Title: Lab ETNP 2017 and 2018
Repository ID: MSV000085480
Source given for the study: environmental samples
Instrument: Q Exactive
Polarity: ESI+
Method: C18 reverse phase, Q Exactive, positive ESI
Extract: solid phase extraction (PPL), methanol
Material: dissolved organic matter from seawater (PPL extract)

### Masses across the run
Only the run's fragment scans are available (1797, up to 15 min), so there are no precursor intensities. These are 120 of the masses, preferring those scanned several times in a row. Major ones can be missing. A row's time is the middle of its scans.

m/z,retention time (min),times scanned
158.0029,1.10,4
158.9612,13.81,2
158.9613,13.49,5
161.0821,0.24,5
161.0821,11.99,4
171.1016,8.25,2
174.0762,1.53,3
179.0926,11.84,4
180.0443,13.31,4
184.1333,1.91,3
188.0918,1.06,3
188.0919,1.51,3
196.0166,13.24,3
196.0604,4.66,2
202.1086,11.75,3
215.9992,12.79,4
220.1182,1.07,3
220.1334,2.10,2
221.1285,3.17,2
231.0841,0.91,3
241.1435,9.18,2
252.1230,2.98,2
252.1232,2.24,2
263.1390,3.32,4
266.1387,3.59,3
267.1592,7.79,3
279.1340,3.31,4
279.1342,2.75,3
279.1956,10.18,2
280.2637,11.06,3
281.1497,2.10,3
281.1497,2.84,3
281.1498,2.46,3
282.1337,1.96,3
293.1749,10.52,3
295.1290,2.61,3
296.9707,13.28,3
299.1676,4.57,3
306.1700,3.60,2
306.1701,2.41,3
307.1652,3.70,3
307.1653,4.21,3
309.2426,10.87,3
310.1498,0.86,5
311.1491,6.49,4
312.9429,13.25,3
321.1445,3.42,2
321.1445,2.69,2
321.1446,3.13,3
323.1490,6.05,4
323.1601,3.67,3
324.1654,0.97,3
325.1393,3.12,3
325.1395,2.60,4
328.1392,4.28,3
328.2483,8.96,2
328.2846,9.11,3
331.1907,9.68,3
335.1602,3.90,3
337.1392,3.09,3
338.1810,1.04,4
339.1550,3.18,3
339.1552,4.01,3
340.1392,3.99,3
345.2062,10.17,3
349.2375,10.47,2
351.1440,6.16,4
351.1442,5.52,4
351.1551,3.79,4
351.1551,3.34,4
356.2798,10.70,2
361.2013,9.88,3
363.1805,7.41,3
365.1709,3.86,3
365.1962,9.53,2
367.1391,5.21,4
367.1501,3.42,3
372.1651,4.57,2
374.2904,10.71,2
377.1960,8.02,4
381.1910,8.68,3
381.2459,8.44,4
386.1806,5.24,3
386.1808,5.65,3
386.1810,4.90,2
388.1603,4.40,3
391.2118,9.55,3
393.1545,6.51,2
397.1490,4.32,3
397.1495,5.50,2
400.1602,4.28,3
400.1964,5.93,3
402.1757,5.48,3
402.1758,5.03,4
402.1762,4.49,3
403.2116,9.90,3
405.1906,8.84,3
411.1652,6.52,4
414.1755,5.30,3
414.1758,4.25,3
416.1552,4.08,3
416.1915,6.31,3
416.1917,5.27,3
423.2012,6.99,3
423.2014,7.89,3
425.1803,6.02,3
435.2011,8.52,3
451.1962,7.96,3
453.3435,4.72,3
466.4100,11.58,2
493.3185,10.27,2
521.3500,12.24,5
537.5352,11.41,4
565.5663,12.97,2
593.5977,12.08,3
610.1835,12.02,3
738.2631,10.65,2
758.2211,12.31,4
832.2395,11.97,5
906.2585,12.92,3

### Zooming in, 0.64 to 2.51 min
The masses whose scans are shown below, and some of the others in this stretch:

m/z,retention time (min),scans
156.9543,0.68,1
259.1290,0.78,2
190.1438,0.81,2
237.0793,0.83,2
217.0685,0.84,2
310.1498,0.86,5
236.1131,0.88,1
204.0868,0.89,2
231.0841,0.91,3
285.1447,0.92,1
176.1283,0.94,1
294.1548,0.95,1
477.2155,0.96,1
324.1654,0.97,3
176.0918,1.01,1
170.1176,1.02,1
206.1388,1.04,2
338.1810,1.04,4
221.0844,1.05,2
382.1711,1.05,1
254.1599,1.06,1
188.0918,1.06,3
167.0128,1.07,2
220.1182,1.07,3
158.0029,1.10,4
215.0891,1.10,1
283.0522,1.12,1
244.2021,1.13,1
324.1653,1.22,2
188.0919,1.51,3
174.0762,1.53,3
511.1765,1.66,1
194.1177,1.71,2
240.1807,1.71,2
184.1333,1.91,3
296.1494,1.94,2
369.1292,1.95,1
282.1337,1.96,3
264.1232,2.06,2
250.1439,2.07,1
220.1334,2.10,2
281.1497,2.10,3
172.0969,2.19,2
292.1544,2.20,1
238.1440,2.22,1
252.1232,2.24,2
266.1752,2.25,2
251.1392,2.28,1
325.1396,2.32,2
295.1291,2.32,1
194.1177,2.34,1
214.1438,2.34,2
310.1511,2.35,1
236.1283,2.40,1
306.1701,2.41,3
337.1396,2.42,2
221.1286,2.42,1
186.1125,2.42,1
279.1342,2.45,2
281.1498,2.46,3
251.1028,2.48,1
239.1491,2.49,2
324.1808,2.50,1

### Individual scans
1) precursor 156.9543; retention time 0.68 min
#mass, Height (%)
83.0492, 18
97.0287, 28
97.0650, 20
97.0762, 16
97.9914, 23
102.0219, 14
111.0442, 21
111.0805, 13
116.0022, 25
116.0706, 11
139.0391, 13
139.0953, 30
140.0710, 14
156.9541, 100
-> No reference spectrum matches. No confident formula.

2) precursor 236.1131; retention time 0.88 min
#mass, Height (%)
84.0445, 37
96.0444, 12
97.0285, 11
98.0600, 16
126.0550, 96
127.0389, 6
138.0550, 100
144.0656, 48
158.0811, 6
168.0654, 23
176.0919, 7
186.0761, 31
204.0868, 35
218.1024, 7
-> [M+H]+ of C9H17NO6; probably Methyl 2-acetamido-2-deoxy-glucopyranoside, COC1OC(CO)C(O)C(O)C1NC(C)=O or a near isomer. Confidence 0.78. Likely class: Organooxygen compounds.
Peak assignments: 218.1024 C9H16NO5+ loss of H2O; 204.0868 C8H14NO5+ loss of CH4O; 186.0761 C8H12NO4+; 176.0919 C7H14NO4+ loss of C2H4O2; 168.0654 C8H10NO3+; 158.0811 C7H12NO3+ loss of C2H6O3; 144.0656 C6H10NO3+ loss of C3H8O3; 138.0550 C7H8NO2+; 127.0389 C6H7O3+; 126.0550 C6H8NO2+; 98.0600 C5H8NO+; 97.0285 C5H5O2+; 96.0444 C5H6NO+; 84.0445 C4H6NO+

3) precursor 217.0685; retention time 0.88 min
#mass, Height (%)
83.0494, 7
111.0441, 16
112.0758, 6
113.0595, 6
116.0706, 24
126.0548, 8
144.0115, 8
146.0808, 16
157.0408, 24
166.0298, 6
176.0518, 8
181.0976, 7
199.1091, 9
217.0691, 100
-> Tentative composition C7H14NaO6+. A better scan would help confirm this.

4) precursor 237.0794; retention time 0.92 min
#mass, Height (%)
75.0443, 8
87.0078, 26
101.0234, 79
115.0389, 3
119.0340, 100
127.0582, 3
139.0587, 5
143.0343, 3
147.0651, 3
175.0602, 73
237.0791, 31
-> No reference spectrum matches. Formula candidates: C9H17O5S+ 0.81. The first would be C9H16O5S as [M+H]+. Assuming C9H17O5S+: assigned product ions: 175.0602 C7H11O5+, 139.0587 C8H11S+, 119.0340 C4H7O4+, 101.0234 C4H5O3+, 87.0078 C3H3O3+, 75.0443 C3H7O2+.

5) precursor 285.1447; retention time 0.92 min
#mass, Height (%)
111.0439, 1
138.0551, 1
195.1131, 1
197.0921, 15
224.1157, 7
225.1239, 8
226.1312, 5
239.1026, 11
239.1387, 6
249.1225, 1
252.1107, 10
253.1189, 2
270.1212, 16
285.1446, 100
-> [M+H]+ of C13H20N2O5, probably Palythene, CC=CNC1=C(OC)C(=NCC(=O)O)CC(O)(CO)C1. Confidence 0.76. Likely class: Carboxylic acids and derivatives.
Candidates for C13H20N2O5 [M+H]+, with the chance of each: Palythene, CC=CNC1=C(OC)C(=NCC(=O)O)CC(O)(CO)C1: 76%; other: 24%
Peak assignments: 285.1446 C13H21N2O5+ (precursor); 270.1212 C12H18N2O5+•; 253.1189 C12H17N2O4+ loss of CH4O; 252.1107 C12H16N2O4+•; 249.1225 C13H17N2O3+ loss of 2 H2O; 239.1387 C12H19N2O3+ loss of CH2O2; 239.1026 C11H15N2O4+ loss of C2H6O; 226.1312 C11H18N2O3+•; 225.1239 C11H17N2O3+ (piece *N=C1CC(O)(CO)CC(NC=CC)=C1OC); 224.1157 C11H16N2O3+•; 197.0921 C9H13N2O3+ loss of C4H8O2; 195.1131 C10H15N2O2+ loss of C3H6O3; 138.0551 C7H8NO2+; 111.0439 C6H7O2+

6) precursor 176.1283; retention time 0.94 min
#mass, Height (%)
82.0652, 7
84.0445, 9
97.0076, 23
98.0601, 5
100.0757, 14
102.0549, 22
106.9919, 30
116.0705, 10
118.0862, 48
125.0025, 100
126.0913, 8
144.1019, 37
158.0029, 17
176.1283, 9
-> Ion formula C8H18NO3+; adduct and structure open. A better scan would help confirm this. Some main peaks are unassigned, so the spectrum may be mixed.

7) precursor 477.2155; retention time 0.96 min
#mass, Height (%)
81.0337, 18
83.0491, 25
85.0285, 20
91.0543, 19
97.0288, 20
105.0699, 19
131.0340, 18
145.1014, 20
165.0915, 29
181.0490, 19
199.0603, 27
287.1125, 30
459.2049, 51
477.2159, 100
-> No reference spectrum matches. Formula candidates: C22H39O7P2+ 0.46; C22H37O9S+ 0.12. Losses from the precursor: H2O to 459.2049. Low-mass fragments fit 165.0915 C10H13O2+, 145.1014 C11H13+, 105.0699 C8H9+, 97.0288 C5H5O2+, 91.0543 C7H7+, 85.0285 C4H5O2+, 83.0491 C5H7O+, 81.0337 C5H5O+. Commonly read as 91.0543 (benzyl or tropylium), though other structures fit.

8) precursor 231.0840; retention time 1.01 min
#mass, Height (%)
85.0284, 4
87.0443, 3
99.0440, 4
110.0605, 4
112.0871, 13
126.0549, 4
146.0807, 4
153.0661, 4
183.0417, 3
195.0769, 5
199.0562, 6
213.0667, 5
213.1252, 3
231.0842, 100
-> Ion formula C8H16NaO6+; adduct and structure open. A better scan would help confirm this.

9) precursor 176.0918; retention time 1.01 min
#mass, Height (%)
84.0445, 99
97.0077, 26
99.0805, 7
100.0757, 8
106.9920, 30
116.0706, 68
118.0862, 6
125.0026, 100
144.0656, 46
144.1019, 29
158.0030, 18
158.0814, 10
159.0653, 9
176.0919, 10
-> C7H14NO4+; most likely C7H13NO4 as [M+H]+. No structure assigned. Confidence 0.94. Likely class: Carboxylic acids and derivatives.
Candidates for C7H13NO4 [M+H]+, with the chance of each: dimethyl 2-aminopentanedioate, COC(=O)CCC(N)C(=O)OC: 43%; Poly(gamma-ethyl L-glutamate), CCOC(=O)CCC(N)C(=O)O: 4%; other: 53%
Peak assignments: 176.0919 C7H14NO4+ (precursor); 159.0653 C7H11O4+ loss of NH3; 158.0814 C7H12NO3+ loss of H2O; 144.0656 C6H10NO3+ loss of CH4O; 118.0862 C5H12NO2+ loss of C2H2O2; 116.0706 C5H10NO2+ loss of C2H4O2; 100.0757 C5H10NO+ loss of C2H4O3; 99.0805 C6H11O+ loss of CH3NO3; 84.0445 C4H6NO+ loss of C3H8O3

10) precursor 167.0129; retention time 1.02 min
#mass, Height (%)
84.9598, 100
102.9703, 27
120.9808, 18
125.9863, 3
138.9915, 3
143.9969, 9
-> Likely inorganic or metal-containing ion. Confidence 0.80.

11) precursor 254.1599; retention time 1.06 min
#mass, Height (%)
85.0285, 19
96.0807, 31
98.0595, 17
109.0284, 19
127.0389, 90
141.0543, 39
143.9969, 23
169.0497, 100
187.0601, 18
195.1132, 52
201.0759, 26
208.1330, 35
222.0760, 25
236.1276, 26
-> Tentative composition C10H24NO6+. This ion alone may not settle the call.

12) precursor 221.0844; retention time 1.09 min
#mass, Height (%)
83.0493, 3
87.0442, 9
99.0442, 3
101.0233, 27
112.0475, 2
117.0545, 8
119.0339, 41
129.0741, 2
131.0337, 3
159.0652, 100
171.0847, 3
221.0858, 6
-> C9H17O4S+; most likely C9H17O4S as [M]+. No structure assigned. Confidence 0.80.
Candidates for C9H17O4S [M]+, with the chance of each: COC(=O)CC(=O)OCCC[S+](C)C (in silico): 12%; other: 88%
Peak assignments: 221.0858 C9H17O4S+ (precursor); 159.0652 C7H11O4+ loss of C2H6S; 119.0339 C4H7O4+; 117.0545 C5H9O3+; 101.0233 C4H5O3+; 87.0442 C4H7O2+

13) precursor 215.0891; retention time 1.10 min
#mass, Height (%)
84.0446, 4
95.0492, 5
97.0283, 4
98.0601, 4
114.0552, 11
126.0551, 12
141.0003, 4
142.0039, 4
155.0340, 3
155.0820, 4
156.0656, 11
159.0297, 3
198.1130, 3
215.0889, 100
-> Tentative composition C8H16NaO5+. A better scan would help confirm this.

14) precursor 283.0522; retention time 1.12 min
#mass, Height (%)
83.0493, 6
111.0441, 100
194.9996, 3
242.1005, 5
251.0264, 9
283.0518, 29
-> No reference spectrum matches. Formula candidates: C17H12ClO2+ 0.64; C16H12O3P+ 0.26. Assuming C17H12ClO2+: assigned ions: 251.0264 C16H8ClO+, 111.0441 C6H7O2+, 83.0493 C5H7O+.

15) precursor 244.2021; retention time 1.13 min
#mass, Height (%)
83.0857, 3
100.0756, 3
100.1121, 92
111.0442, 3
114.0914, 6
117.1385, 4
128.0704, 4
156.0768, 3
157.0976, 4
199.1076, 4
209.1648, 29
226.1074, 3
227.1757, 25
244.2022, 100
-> [M+H]+ of C12H25N3O2; best candidate, uncertain: N'-(6-aminohexyl)hexanediamide, NCCCCCCNC(=O)CCCCC(N)=O. Confidence 0.51.
Candidates for C12H25N3O2 [M+H]+, with the chance of each: N'-(6-aminohexyl)hexanediamide, NCCCCCCNC(=O)CCCCC(N)=O: 51%; other: 49%
Peak assignments: 244.2022 C12H26N3O2+ (precursor); 227.1757 C12H23N2O2+ loss of NH3; 209.1648 C12H21N2O+ loss of H2O + NH3; 157.0976 C7H13N2O2+ loss of C5H13N; 128.0704 C6H10NO2+; 117.1385 C6H17N2+; 114.0914 C6H12NO+; 100.1121 C6H14N+

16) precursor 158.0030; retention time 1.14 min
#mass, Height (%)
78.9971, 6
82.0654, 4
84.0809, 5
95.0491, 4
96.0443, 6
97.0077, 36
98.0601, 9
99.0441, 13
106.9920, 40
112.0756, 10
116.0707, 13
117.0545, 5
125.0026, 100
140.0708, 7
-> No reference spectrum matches. No confident formula.

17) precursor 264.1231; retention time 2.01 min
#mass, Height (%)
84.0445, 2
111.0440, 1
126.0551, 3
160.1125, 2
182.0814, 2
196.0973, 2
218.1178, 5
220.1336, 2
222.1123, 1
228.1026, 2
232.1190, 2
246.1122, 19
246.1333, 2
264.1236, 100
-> Ion formula C14H18NO4+; adduct and structure open. Confidence 1.00.
Peak assignments: 264.1236 C14H18NO4+ (precursor); 246.1122 C14H16NO3+ loss of H2O; 228.1026 C14H14NO2+ loss of 2 H2O; 222.1123 C12H16NO3+ loss of C2H2O; 220.1336 C13H18NO2+ loss of CO2; 218.1178 C13H16NO2+ loss of CH2O2; 196.0973 C10H14NO3+ loss of C4H4O; 182.0814 C9H12NO3+ loss of C5H6O; 160.1125 C11H14N+; 126.0551 C6H8NO2+; 111.0440 C6H7O2+; 84.0445 C4H6NO+

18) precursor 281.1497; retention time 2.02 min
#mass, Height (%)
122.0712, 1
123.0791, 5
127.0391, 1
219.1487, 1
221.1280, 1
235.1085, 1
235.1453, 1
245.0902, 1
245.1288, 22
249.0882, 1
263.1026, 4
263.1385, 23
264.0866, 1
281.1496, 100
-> Ion formula C14H21N2O4+; adduct and structure open. Confidence 1.00.
Peak assignments: 281.1496 C14H21N2O4+ (precursor); 263.1385 C14H19N2O3+ loss of H2O; 245.1288 C14H17N2O2+ loss of 2 H2O; 235.1453 C13H19N2O2+ loss of CH2O2; 235.1085 C12H15N2O3+ loss of C2H6O; 221.1280 C12H17N2O2+ loss of C2H4O2; 219.1487 C13H19N2O+ loss of CH2O3; 127.0391 C6H7O3+

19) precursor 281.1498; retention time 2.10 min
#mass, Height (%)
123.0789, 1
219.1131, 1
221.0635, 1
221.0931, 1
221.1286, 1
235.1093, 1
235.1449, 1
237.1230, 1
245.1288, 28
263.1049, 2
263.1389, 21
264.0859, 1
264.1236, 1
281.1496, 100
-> Ion formula C14H21N2O4+; adduct and structure open. Confidence 0.99.
Candidates for C14H20N2O4 [M+H]+, with the chance of each: NCCCC(NC(Cc1ccccc1)C(=O)O)C(=O)O: 16%; 2,5-bis(propylamino)terephthalic acid, CCCNc1cc(C(=O)O)c(NCCC)cc1C(=O)O: 9%; other: 75%
Peak assignments: 281.1496 C14H21N2O4+ (precursor); 264.1236 C14H18NO4+ loss of NH3; 263.1389 C14H19N2O3+ loss of H2O; 245.1288 C14H17N2O2+ loss of 2 H2O; 221.1286 C12H17N2O2+ loss of C2H4O2

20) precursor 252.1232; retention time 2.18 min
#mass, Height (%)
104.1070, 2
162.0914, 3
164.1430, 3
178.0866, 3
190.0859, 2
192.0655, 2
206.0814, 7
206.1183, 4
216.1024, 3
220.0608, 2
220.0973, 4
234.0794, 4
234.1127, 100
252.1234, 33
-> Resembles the [M+H]+ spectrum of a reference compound (CCCNc1c(O)cccc1C(=O)O, m/z 196.0968); the precursor differs by +C3H4O. Likely C13H17NO4, observed as [M+H]+. The link is tentative.
Peak assignments: 252.1234 C13H18NO4+ (precursor); 234.1127 C13H16NO3+ loss of H2O; 216.1024 C13H14NO2+ loss of 2 H2O; 206.1183 C12H16NO2+ loss of CH2O2; 192.0655 C10H10NO3+ loss of C3H8O; 190.0859 C11H12NO2+ loss of C2H6O2; 178.0866 C10H12NO2+ loss of C3H6O2

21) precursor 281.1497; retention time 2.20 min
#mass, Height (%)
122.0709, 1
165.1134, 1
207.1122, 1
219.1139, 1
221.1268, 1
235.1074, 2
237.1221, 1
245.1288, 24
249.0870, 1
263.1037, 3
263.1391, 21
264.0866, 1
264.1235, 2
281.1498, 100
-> Ion formula C14H21N2O4+; adduct and structure open. Confidence 0.99.
Candidates for C14H20N2O4 [M+H]+, with the chance of each: NCCCC(NC(Cc1ccccc1)C(=O)O)C(=O)O: 16%; 2,5-bis(propylamino)terephthalic acid, CCCNc1cc(C(=O)O)c(NCCC)cc1C(=O)O: 9%; other: 75%
Peak assignments: 281.1498 C14H21N2O4+ (precursor); 264.1235 C14H18NO4+ loss of NH3; 263.1391 C14H19N2O3+ loss of H2O; 245.1288 C14H17N2O2+ loss of 2 H2O; 235.1074 C12H15N2O3+ loss of C2H6O; 207.1122 C11H15N2O2+ loss of C3H6O2

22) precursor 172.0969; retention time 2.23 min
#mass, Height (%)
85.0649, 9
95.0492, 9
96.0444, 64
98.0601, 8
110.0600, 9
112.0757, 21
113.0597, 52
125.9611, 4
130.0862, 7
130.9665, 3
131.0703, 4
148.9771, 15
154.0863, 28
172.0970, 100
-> Ion formula C8H14NO3+; adduct and structure open. Confidence 0.99.
Peak assignments: 172.0970 C8H14NO3+ (precursor); 154.0863 C8H12NO2+ loss of H2O; 131.0703 C6H11O3+ loss of C2H3N; 130.0862 C6H12NO2+ loss of C2H2O; 113.0597 C6H9O2+ loss of C2H5NO; 112.0757 C6H10NO+ loss of C2H4O2; 110.0600 C6H8NO+ loss of C2H6O2; 98.0601 C5H8NO+ loss of C3H6O2; 96.0444 C5H6NO+ loss of C3H8O2; 95.0492 C6H7O+ loss of C2H7NO2; 85.0649 C5H9O+ loss of C3H5NO2

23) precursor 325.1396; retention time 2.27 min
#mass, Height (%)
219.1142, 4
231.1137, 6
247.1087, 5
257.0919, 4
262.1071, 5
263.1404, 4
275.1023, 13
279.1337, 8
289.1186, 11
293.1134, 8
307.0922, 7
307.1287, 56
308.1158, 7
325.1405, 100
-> C15H21N2O6+; most likely C15H20N2O6 as [M+H]+. No structure assigned. Confidence 0.73.
Peak assignments: 325.1405 C15H21N2O6+ (precursor); 307.1287 C15H19N2O5+ loss of H2O; 293.1134 C14H17N2O5+ loss of CH4O; 289.1186 C15H17N2O4+ loss of 2 H2O; 279.1337 C14H19N2O4+ loss of CH2O2; 275.1023 C14H15N2O4+; 263.1404 C14H19N2O3+ loss of CH2O3; 262.1071 C14H16NO4+ loss of CH5NO2; 257.0919 C14H13N2O3+; 247.1087 C13H15N2O3+ loss of C2H6O3; 231.1137 C13H15N2O2+ loss of C2H6O4

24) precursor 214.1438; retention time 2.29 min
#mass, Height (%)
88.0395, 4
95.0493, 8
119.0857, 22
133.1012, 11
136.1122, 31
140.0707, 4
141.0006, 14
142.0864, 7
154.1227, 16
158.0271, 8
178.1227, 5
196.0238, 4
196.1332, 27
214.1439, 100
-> Ion formula C11H20NO3+; adduct and structure open. Confidence 1.00.
Peak assignments: 214.1439 C11H20NO3+ (precursor); 196.1332 C11H18NO2+ loss of H2O; 178.1227 C11H16NO+ loss of 2 H2O; 154.1227 C9H16NO+ loss of C2H4O2; 142.0864 C7H12NO2+ loss of C4H8O; 140.0707 C7H10NO2+ loss of C4H10O; 136.1122 C9H14N+ loss of C2H6O3; 133.1012 C10H13+; 119.0857 C9H11+; 95.0493 C6H7O+; 88.0395 C3H6NO2+

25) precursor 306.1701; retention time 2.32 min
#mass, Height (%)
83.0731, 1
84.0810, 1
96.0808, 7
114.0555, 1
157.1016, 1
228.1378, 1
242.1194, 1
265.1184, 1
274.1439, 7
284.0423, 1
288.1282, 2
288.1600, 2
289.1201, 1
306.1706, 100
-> C17H24NO4+; most likely C17H23NO4 as [M+H]+. No structure assigned. Confidence 0.79.
Peak assignments: 306.1706 C17H24NO4+ (precursor); 288.1600 C17H22NO3+ loss of H2O; 274.1439 C16H20NO3+ loss of CH4O; 228.1378 C15H18NO+ loss of C2H6O3; 157.1016 C12H13+; 114.0555 C5H8NO2+; 96.0808 C6H10N+; 84.0810 C5H10N+

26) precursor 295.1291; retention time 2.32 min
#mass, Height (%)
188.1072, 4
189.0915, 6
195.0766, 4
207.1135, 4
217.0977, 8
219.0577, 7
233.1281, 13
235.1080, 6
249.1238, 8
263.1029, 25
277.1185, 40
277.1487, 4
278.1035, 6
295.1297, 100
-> Ion formula C14H19N2O5+; adduct and structure open. Confidence 1.00.
Peak assignments: 295.1297 C14H19N2O5+ (precursor); 278.1035 C14H16NO5+ loss of NH3; 277.1185 C14H17N2O4+ loss of H2O; 263.1029 C13H15N2O4+ loss of CH4O; 249.1238 C13H17N2O3+ loss of CH2O2; 235.1080 C12H15N2O3+ loss of C2H4O2; 233.1281 C13H17N2O2+ loss of CH2O3; 217.0977 C12H13N2O2+ loss of C2H6O3; 207.1135 C11H15N2O2+ loss of C3H4O3; 195.0766 C9H11N2O3+; 189.0915 C12H13O2+; 188.1072 C12H14NO+

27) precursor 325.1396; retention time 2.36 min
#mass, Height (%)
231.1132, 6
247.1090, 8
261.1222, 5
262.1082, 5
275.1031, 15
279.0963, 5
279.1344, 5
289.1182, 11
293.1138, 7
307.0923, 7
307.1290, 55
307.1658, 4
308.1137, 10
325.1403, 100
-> C15H21N2O6+; most likely C15H20N2O6 as [M+H]+. No structure assigned. Confidence 0.74.
Peak assignments: 325.1403 C15H21N2O6+ (precursor); 308.1137 C15H18NO6+ loss of NH3; 307.1290 C15H19N2O5+ loss of H2O; 293.1138 C14H17N2O5+ loss of CH4O; 289.1182 C15H17N2O4+ loss of 2 H2O; 279.1344 C14H19N2O4+ loss of CH2O2; 275.1031 C14H15N2O4+; 262.1082 C14H16NO4+ loss of CH5NO2; 247.1090 C13H15N2O3+ loss of C2H6O3; 231.1132 C13H15N2O2+ loss of C2H6O4

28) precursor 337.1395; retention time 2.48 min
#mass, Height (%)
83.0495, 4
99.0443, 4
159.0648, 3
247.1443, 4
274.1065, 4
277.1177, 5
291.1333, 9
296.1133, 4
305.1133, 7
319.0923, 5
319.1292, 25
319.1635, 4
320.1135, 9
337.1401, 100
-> C16H21N2O6+; most likely C16H20N2O6 as [M+H]+. No structure assigned. Confidence 0.75.
Peak assignments: 337.1401 C16H21N2O6+ (precursor); 320.1135 C16H18NO6+ loss of NH3; 319.1292 C16H19N2O5+ loss of H2O; 305.1133 C15H17N2O5+ loss of CH4O; 296.1133 C14H18NO6+ loss of C2H3N; 291.1333 C15H19N2O4+ loss of CH2O2; 277.1177 C14H17N2O4+ loss of C2H4O2; 274.1065 C15H16NO4+ loss of CH5NO2; 247.1443 C14H19N2O2+ loss of C2H2O4; 159.0648 C7H11O4+; 99.0443 C5H7O2+; 83.0495 C5H7O+

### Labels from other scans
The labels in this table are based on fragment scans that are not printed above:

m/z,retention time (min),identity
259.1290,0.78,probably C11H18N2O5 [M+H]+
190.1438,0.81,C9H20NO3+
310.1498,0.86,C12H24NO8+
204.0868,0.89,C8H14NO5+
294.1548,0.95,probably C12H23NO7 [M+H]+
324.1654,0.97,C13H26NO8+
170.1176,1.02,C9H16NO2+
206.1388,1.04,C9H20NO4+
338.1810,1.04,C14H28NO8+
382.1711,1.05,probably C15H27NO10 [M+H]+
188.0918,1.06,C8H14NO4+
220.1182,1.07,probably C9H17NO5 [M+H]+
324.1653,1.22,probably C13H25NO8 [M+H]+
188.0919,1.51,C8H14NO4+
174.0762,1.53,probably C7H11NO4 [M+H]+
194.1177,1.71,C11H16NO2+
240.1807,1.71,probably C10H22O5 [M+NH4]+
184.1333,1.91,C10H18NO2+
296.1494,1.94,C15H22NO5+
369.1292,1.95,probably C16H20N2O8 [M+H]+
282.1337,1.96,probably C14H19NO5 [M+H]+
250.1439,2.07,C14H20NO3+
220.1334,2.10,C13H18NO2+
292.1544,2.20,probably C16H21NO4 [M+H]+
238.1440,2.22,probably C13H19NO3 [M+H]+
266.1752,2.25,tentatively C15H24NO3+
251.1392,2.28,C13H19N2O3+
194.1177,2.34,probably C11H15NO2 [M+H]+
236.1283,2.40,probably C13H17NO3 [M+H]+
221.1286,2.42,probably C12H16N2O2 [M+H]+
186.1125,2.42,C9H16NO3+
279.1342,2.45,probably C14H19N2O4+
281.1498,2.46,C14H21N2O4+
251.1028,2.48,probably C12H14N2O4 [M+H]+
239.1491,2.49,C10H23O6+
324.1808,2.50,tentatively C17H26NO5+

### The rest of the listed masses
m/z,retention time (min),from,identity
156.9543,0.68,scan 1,unknown
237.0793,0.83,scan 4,unknown
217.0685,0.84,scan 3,tentatively C7H14NaO6+
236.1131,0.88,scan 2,"likely Methyl 2-acetamido-2-deoxy-glucopyranoside or an isomer, C9H17NO6 [M+H]+"
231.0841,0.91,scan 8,probably C8H16NaO6+
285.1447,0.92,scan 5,"likely Palythene, C13H20N2O5 [M+H]+"
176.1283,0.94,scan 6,probably C8H18NO3+ (the spectrum may be mixed)
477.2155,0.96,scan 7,unknown
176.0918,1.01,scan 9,probably C7H13NO4 [M+H]+
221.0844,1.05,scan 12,probably C9H17O4S [M]+
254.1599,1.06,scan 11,tentatively C10H24NO6+
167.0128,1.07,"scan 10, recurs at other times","probably an inorganic or metal-containing ion (perhaps background, or a peak's tail)"
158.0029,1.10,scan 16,unknown
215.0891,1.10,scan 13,tentatively C8H16NaO5+
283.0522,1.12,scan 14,unknown
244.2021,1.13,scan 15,"tentatively N'-(6-aminohexyl)hexanediamide, C12H25N3O2 [M+H]+, usually a lab contaminant"
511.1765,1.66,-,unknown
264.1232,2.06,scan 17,C14H18NO4+
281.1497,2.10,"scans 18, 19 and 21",C14H21N2O4+
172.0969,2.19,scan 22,C8H14NO3+
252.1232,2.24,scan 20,probably C13H17NO4 [M+H]+
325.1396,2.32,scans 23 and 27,probably C15H20N2O6 [M+H]+
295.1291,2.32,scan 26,C14H19N2O5+
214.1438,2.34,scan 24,C11H20NO3+
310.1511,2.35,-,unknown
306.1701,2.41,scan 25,probably C17H23NO4 [M+H]+
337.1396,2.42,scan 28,probably C16H20N2O6 [M+H]+